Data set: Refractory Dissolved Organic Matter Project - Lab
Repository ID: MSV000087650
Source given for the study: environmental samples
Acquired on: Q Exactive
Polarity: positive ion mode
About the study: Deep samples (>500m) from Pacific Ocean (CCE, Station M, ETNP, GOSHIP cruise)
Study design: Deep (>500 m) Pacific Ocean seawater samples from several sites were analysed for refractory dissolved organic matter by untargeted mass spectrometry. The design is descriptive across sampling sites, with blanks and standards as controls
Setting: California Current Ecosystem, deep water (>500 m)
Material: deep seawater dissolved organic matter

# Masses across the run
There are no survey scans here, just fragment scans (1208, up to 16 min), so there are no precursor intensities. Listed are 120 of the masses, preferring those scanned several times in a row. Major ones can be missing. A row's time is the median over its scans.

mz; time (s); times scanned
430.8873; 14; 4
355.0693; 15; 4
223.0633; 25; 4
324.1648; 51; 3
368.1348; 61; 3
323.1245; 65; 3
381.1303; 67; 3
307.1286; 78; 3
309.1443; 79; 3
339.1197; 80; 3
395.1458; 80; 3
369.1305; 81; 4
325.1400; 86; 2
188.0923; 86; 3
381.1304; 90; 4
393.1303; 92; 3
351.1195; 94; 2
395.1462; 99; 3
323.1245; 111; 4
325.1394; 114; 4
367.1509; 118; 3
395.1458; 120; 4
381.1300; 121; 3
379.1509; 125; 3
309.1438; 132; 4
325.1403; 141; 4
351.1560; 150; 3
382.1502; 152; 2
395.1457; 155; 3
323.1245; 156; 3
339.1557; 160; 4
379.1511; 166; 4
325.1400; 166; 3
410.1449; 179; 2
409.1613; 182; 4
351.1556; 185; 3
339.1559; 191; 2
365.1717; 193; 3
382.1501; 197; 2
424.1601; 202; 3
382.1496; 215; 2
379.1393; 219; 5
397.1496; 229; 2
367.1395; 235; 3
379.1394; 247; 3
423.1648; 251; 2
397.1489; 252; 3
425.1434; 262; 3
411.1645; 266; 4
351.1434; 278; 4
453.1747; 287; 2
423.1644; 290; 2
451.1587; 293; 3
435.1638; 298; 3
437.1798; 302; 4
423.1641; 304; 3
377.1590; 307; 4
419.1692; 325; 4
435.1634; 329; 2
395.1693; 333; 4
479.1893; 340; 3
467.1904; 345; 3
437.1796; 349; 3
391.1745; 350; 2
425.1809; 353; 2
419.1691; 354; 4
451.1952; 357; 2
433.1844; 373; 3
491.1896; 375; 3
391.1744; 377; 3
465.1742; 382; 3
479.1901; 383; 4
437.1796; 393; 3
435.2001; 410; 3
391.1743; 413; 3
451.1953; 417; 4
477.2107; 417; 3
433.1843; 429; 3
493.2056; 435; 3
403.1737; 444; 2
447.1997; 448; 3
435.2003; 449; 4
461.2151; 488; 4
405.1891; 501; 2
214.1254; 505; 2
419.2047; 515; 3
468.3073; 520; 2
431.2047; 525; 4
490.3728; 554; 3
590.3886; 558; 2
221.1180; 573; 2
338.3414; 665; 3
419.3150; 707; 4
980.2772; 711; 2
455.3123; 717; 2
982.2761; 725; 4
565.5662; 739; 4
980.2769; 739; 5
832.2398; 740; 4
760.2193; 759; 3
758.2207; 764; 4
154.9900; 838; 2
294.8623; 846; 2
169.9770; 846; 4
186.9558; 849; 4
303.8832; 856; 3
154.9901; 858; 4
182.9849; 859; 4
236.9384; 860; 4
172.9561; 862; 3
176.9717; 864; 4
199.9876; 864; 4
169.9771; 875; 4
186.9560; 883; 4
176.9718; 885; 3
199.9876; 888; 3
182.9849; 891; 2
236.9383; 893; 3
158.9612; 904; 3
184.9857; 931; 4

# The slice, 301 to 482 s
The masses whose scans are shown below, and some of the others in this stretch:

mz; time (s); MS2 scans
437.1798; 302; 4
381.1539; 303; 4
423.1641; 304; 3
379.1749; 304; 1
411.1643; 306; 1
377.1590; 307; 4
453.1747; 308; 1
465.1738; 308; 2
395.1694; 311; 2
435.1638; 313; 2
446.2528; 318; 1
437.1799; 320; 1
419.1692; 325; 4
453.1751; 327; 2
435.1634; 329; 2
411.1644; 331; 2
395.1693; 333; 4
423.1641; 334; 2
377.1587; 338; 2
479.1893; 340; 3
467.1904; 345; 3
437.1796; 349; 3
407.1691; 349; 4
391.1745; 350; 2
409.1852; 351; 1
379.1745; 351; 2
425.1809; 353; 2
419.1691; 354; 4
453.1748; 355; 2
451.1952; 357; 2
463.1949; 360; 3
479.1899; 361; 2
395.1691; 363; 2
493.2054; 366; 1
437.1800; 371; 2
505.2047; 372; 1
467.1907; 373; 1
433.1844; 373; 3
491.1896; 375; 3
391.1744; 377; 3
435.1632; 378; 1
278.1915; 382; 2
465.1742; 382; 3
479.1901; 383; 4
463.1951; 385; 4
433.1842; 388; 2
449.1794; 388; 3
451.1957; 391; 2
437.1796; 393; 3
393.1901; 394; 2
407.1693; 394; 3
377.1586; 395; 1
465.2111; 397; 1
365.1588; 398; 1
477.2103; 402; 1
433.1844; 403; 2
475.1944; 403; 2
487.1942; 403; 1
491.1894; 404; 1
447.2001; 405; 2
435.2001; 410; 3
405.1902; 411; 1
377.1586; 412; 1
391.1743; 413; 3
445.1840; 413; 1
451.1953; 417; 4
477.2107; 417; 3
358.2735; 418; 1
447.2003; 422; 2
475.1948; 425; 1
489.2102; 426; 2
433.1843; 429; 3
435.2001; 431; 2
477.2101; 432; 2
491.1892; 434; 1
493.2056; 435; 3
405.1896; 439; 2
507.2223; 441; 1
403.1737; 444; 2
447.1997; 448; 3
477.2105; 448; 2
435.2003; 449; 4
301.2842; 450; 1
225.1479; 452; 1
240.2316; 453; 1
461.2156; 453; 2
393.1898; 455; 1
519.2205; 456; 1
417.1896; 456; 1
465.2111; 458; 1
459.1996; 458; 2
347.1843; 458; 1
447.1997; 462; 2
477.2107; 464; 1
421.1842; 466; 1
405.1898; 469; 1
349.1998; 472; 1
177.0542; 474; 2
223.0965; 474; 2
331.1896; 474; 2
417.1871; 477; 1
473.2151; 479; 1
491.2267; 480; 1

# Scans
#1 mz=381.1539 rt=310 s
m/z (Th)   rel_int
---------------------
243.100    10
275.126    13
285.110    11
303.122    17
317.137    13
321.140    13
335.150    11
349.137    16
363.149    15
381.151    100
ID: Likely formula C19H24O8 ([M+H]+, ion C19H25O8+). (p = 0.90).
Annotated peaks: 243.100 = C15H15O3+ | 275.126 = C16H19O4+ | 285.110 = C17H17O4+ | 303.122 = C17H19O5+ | 317.137 = C18H21O5+ | 381.151 = C19H25O8+ (precursor)

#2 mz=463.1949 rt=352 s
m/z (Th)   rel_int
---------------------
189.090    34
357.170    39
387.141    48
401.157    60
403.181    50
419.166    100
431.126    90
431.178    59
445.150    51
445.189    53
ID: The ion is C24H31O9+. A better scan would help confirm this.

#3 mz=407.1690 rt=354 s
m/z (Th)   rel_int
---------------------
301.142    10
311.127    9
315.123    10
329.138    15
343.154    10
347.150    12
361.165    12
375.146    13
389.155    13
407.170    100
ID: Likely formula C21H26O8 ([M+H]+, ion C21H27O8+). (p = 0.84).
Annotated peaks: 301.142 = C18H21O4+ | 311.127 = C19H19O4+ | 315.123 = C18H19O5+ | 329.138 = C19H21O5+ | 343.154 = C20H23O5+ | 407.170 = C21H27O8+ (precursor)

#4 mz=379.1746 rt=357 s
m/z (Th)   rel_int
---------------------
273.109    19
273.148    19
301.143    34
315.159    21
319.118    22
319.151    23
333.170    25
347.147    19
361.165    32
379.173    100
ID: Likely formula C20H26O7 ([M+H]+, ion C20H27O7+). (p = 0.95).
Annotated peaks: 273.148 = C17H21O3+ | 301.143 = C18H21O4+ | 315.159 = C19H23O4+ | 347.147 = C19H23O6+ | 379.173 = C20H27O7+ (precursor)

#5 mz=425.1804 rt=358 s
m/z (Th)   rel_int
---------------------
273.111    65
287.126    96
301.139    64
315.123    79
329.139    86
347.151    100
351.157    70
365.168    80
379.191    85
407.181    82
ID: Ion formula probably C21H29O9+.

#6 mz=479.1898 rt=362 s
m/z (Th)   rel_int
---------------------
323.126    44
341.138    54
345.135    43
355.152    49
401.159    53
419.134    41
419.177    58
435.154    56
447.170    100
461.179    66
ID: Ion formula probably C24H31O10+.

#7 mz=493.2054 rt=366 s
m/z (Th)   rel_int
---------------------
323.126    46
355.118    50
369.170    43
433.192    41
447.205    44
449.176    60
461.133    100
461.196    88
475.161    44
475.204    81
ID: Ion formula probably C25H33O10+. A better scan would help confirm this.

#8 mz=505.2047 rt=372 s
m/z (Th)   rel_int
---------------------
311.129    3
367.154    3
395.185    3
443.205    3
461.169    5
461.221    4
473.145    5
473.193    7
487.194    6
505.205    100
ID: Ion formula probably C26H33O10+. A better scan would help confirm this.

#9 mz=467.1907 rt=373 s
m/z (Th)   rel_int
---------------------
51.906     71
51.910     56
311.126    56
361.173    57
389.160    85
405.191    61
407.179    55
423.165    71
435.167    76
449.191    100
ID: Ion formula probably C23H31O10+. A better scan would help confirm this.

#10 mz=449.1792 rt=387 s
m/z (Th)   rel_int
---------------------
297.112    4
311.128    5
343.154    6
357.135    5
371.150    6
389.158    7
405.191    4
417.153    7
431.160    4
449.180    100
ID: The ion is C23H29O9+. A better scan would help confirm this.

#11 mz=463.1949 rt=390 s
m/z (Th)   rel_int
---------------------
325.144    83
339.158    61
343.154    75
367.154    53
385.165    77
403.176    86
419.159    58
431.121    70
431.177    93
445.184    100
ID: Ion formula probably C24H31O9+.

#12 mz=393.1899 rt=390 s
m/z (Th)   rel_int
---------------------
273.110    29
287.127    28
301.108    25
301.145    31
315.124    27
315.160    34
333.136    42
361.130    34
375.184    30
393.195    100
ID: The ion is C21H29O7+. A better scan would help confirm this.

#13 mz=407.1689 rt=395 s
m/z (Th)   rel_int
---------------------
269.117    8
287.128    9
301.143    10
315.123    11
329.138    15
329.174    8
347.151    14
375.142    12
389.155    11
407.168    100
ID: Likely formula C21H26O8 ([M+H]+, ion C21H27O8+). (p = 0.86).
Annotated peaks: 269.117 = C17H17O3+ | 287.128 = C17H19O4+ | 301.143 = C18H21O4+ | 329.174 = C20H25O4+ | 375.142 = C20H23O7+ | 407.168 = C21H27O8+ (precursor)

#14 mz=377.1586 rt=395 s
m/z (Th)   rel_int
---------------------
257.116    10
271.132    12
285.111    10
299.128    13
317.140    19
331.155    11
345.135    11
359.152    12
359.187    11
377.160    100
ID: Ion formula probably C20H25O7+. Another ion of the same compound would help confirm this.

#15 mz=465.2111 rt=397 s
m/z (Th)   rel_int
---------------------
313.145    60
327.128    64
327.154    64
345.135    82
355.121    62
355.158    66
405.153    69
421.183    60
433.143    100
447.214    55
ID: Ion formula probably C24H33O9+. A better scan would help confirm this.

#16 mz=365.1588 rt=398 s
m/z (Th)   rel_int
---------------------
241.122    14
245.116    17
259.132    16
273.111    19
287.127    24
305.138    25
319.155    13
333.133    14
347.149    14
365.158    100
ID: Likely formula C19H24O7 ([M+H]+, ion C19H25O7+). (p = 0.85).
Annotated peaks: 241.122 = C16H17O2+ | 245.116 = C15H17O3+ | 259.132 = C16H19O3+ | 273.111 = C16H17O4+ | 287.127 = C17H19O4+ | 305.138 = C17H21O5+ | 365.158 = C19H25O7+ (precursor)

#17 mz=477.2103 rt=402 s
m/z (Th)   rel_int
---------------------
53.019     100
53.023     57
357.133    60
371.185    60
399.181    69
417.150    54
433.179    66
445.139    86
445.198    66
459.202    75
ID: The ion is C25H33O9+. A better scan would help confirm this.

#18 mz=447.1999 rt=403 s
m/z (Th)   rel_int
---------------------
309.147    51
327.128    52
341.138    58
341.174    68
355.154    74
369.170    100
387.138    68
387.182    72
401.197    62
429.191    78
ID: Likely formula C24H30O8 ([M+H]+, ion C24H31O8+). A better scan would help confirm this. (p = 0.80).
Annotated peaks: 309.147 = C20H21O3+ | 341.138 = C20H21O5+ | 341.174 = C21H25O4+ | 429.191 = C24H29O7+
Ranked candidates for C24H30O8 [M+H]+: COC(=O)C1C(O)C2=CC(=O)CCC2(C)C23OC2CC2(C)C(CCC24CC(O)C(=O)O4)C13 (31%) | COC(=O)C1C(=O)C2CC(=O)CCC2(C)C23OC2CC2(C)C(CCC24CC(O)C(=O)O4)C13 (3%) | not listed (66%)

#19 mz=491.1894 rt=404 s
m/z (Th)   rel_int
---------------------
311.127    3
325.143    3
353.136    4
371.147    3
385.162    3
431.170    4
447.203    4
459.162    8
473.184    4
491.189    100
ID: Ion formula probably C23H32NaO10+. A better scan would help confirm this. (p = 0.72).
Annotated peaks: 325.143 = C20H21O4+ | 371.147 = C21H23O6+ | 431.170 = C23H27O8+ | 459.162 = C22H28NaO9+ | 491.189 = C23H32NaO10+ (precursor)

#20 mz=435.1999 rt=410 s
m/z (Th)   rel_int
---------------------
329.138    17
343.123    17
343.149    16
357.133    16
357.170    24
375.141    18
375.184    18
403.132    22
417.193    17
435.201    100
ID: Likely formula C23H30O8 ([M+H]+, ion C23H31O8+). (p = 0.89).
Annotated peaks: 329.138 = C19H21O5+ | 357.133 = C20H21O6+ | 435.201 = C23H31O8+ (precursor)

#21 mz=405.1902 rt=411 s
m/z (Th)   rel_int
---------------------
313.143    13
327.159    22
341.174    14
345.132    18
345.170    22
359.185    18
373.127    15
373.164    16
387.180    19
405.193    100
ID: Neutral losses: CH4O to 373.164, CH2O2 + H2O to 341.174. Formula: undetermined. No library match.

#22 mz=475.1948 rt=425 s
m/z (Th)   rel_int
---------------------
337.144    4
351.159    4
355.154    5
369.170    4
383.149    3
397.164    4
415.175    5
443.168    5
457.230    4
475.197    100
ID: The ion is C25H31O9+. (p = 0.91).
Annotated peaks: 351.159 = C22H23O4+ | 355.154 = C21H23O5+ | 383.149 = C22H23O6+ | 397.164 = C23H25O6+ | 415.175 = C23H27O7+ | 443.168 = C24H27O8+ | 475.197 = C25H31O9+ (precursor)

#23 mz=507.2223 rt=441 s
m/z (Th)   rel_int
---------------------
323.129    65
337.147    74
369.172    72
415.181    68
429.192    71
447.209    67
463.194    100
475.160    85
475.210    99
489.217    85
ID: Ion formula probably C26H35O10+. A better scan would help confirm this.

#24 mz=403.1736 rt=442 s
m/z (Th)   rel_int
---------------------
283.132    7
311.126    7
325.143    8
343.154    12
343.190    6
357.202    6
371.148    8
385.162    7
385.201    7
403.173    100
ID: Reads as metal adduct ion. (p = 0.57)

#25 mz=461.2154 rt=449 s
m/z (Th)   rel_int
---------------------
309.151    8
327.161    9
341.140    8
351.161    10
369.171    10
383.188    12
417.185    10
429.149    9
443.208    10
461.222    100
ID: Ion formula probably C25H33O8+. A better scan would help confirm this.

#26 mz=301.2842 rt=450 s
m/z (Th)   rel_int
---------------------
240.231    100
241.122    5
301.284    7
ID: Likely formula C17H36N2O2 ([M+H]+, ion C17H37N2O2+). (p = 0.85).
Annotated peaks: 240.231 = C15H30NO+ | 301.284 = C17H37N2O2+ (precursor)
Ranked candidates for C17H36N2O2 [M+H]+: lauramidopropyl dimethylamine oxide, CCCCCCCCCCCC(=O)NCCC[N+](C)(C)[O-] (49%) | not listed (51%)

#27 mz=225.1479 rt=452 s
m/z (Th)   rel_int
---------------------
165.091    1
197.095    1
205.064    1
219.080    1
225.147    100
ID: Ion formula probably C13H21O3+.

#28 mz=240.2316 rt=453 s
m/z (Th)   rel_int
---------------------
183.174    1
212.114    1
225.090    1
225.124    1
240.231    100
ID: Ion formula probably C15H30NO+. Possibly formed in the source.

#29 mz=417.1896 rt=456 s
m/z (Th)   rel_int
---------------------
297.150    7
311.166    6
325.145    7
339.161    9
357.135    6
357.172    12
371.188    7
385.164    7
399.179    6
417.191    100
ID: Ion formula probably C23H29O7+. Another ion of the same compound would help confirm this.

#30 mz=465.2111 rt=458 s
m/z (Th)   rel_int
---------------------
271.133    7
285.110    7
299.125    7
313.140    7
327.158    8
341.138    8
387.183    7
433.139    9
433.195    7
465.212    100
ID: Ion formula probably C24H33O9+.

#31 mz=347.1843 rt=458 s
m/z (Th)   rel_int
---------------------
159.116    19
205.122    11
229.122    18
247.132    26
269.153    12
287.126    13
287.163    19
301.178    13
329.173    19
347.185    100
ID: The ion is C20H27O5+. A better scan would help confirm this. (p = 0.97).
Annotated peaks: 159.116 = C12H15+ | 205.122 = C13H17O2+ | 229.122 = C15H17O2+ | 247.132 = C15H19O3+ | 269.153 = C18H21O2+ | 287.126 = C17H19O4+ | 287.163 = C18H23O3+ | 301.178 = C19H25O3+ | 329.173 = C20H25O4+ | 347.185 = C20H27O5+ (precursor)

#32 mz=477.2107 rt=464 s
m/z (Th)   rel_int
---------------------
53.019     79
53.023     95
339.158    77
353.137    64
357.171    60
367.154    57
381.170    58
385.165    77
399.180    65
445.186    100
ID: Likely formula C25H32O9 ([M+H]+, ion C25H33O9+). (p = 0.80).
Annotated peaks: 339.158 = C21H23O4+ | 367.154 = C22H23O5+ | 381.170 = C23H25O5+ | 385.165 = C22H25O6+ | 399.180 = C23H27O6+

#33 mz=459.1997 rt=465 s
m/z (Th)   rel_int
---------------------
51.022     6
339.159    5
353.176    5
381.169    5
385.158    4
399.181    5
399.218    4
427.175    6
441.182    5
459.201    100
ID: Ion formula probably C25H31O8+. Another ion of the same compound would help confirm this. (p = 0.73).
Annotated peaks: 51.022 = C4H3+ | 339.159 = C21H23O4+ | 381.169 = C23H25O5+ | 427.175 = C24H27O7+ | 459.201 = C25H31O8+ (precursor)

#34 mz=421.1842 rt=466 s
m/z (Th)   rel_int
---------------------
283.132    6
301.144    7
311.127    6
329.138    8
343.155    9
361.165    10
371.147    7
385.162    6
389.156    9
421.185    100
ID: Likely formula C22H28O8 ([M+H]+, ion C22H29O8+). (p = 0.88).
Annotated peaks: 283.132 = C18H19O3+ | 311.127 = C19H19O4+ | 329.138 = C19H21O5+ | 371.147 = C21H23O6+ | 385.162 = C22H25O6+ | 421.185 = C22H29O8+ (precursor)

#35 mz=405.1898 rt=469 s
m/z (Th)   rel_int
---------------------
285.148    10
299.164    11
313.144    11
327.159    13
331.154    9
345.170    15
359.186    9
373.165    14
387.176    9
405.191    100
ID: Likely formula C22H28O7 ([M+H]+, ion C22H29O7+). (p = 0.90).
Annotated peaks: 285.148 = C18H21O3+ | 299.164 = C19H23O3+ | 327.159 = C20H23O4+ | 373.165 = C21H25O6+ | 405.191 = C22H29O7+ (precursor)

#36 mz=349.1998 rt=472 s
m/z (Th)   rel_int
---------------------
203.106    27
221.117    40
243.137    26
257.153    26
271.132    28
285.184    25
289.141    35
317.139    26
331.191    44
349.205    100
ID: Neutral losses: CH2O2 + H2O to 285.184. Formula: undetermined. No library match.

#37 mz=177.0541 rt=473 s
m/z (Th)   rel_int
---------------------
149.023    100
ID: [M+H-H2O]+ of C10H10O4; best candidate, uncertain: Monoethyl phthalate, CCOC(=O)c1ccccc1C(=O)O. (p = 0.57).
Annotated peaks: 149.023 = C8H5O3+
Ranked candidates for C10H10O4 [M+H-H2O]+: Monoethyl phthalate, CCOC(=O)c1ccccc1C(=O)O (57%) | not listed (43%)

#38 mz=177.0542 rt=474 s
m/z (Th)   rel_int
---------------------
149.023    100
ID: [M+H-H2O]+ of C10H10O4; best candidate, uncertain: Monoethyl phthalate, CCOC(=O)c1ccccc1C(=O)O. (p = 0.57).
Annotated peaks: 149.023 = C8H5O3+
Ranked candidates for C10H10O4 [M+H-H2O]+: Monoethyl phthalate, CCOC(=O)c1ccccc1C(=O)O (57%) | not listed (43%)

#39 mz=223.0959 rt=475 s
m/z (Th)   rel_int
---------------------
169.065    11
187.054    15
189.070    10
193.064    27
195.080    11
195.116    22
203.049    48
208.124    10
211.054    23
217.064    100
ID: The ion is C12H15O4+. A better scan would help confirm this.

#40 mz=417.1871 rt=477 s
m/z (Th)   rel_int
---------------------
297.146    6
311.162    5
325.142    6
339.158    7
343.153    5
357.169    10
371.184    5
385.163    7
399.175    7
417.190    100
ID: Neutral losses: H2O to 399.175. Candidate ion formulas, none certain: C21H30NaO7+ 0.51. The first would be C21H30O7 as [M+Na]+. Under C21H30NaO7+: fragments: 399.175 C21H28NaO6+, 357.169 C21H25O5+, 343.153 C20H23O5+, 339.158 C21H23O4+, 325.142 C20H21O4+, 311.162 C20H23O3+, 297.146 C19H21O3+. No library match.

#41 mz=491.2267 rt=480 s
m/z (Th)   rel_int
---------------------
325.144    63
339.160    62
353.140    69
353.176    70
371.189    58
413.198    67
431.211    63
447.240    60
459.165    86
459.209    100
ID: Ion formula probably C26H35O9+. A better scan would help confirm this.

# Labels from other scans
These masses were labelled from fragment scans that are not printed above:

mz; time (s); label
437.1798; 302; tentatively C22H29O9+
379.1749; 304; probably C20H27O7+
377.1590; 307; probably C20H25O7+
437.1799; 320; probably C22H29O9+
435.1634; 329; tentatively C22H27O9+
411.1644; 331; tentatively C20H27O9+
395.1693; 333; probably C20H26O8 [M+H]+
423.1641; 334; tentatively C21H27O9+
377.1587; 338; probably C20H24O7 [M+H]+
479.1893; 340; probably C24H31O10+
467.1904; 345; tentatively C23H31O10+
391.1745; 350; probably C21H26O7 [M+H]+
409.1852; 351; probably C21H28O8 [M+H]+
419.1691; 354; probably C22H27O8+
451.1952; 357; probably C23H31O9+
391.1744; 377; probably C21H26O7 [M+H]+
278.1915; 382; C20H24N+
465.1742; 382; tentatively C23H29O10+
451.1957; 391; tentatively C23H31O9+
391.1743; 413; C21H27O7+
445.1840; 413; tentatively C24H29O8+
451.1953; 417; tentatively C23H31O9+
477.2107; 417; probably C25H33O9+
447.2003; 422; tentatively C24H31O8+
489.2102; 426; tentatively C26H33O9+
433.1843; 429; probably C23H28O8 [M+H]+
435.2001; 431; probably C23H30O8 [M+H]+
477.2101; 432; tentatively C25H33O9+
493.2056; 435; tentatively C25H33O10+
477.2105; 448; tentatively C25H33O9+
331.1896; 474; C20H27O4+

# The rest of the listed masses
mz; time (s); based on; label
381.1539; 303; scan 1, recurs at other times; probably C19H24O8 [M+H]+ (perhaps background, or a peak's tail)
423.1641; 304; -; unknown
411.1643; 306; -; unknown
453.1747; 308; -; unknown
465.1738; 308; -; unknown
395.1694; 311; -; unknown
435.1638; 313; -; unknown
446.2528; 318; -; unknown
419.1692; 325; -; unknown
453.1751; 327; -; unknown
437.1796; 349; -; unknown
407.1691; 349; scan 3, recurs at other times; probably C21H26O8 [M+H]+ (perhaps background, or a peak's tail)
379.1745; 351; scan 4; probably C20H26O7 [M+H]+
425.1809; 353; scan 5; tentatively C21H29O9+
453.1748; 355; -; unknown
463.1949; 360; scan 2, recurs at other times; probably C24H31O9+ (perhaps background, or a peak's tail)
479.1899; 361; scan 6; tentatively C24H31O10+
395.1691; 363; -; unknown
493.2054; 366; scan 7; tentatively C25H33O10+
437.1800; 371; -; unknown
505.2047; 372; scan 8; tentatively C26H33O10+
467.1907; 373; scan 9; tentatively C23H31O10+
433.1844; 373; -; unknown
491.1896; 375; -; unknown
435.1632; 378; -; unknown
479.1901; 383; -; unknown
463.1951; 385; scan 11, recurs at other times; tentatively C24H31O9+ (perhaps background, or a peak's tail)
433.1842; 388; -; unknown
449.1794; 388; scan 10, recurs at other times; probably C23H29O9+ (perhaps background, or a peak's tail)
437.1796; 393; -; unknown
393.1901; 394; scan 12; probably C21H29O7+
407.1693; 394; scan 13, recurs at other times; probably C21H26O8 [M+H]+ (perhaps background, or a peak's tail)
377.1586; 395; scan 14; tentatively C20H25O7+
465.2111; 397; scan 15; tentatively C24H33O9+
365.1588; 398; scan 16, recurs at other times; probably C19H24O7 [M+H]+ (perhaps background, or a peak's tail)
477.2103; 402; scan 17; probably C25H33O9+
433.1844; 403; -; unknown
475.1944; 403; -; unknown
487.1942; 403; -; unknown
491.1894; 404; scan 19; tentatively C23H32NaO10+
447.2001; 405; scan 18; probably C24H30O8 [M+H]+
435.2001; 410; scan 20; probably C23H30O8 [M+H]+
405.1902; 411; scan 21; unknown
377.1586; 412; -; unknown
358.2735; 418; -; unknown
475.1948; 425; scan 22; C25H31O9+
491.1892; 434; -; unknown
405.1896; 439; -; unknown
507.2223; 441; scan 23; tentatively C26H35O10+
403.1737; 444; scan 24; probably a metal adduct ion
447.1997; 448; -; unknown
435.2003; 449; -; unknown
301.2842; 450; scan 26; probably C17H36N2O2 [M+H]+
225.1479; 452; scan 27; tentatively C13H21O3+
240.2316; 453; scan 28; tentatively C15H30NO+
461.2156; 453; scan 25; tentatively C25H33O8+
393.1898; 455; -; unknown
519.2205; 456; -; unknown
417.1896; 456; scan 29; tentatively C23H29O7+
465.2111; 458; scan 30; tentatively C24H33O9+
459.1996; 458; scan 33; tentatively C25H31O8+
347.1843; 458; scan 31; probably C20H27O5+
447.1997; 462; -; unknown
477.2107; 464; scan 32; probably C25H32O9 [M+H]+
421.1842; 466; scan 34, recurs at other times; probably C22H28O8 [M+H]+ (perhaps background, or a peak's tail)
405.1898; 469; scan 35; probably C22H28O7 [M+H]+
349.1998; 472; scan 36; unknown
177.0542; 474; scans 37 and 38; tentatively Monoethyl phthalate, C10H10O4 [M+H-H2O]+, usually a lab contaminant
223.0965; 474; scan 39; probably C12H15O4+
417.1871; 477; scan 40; unknown
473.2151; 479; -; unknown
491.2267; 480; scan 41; tentatively C26H35O9+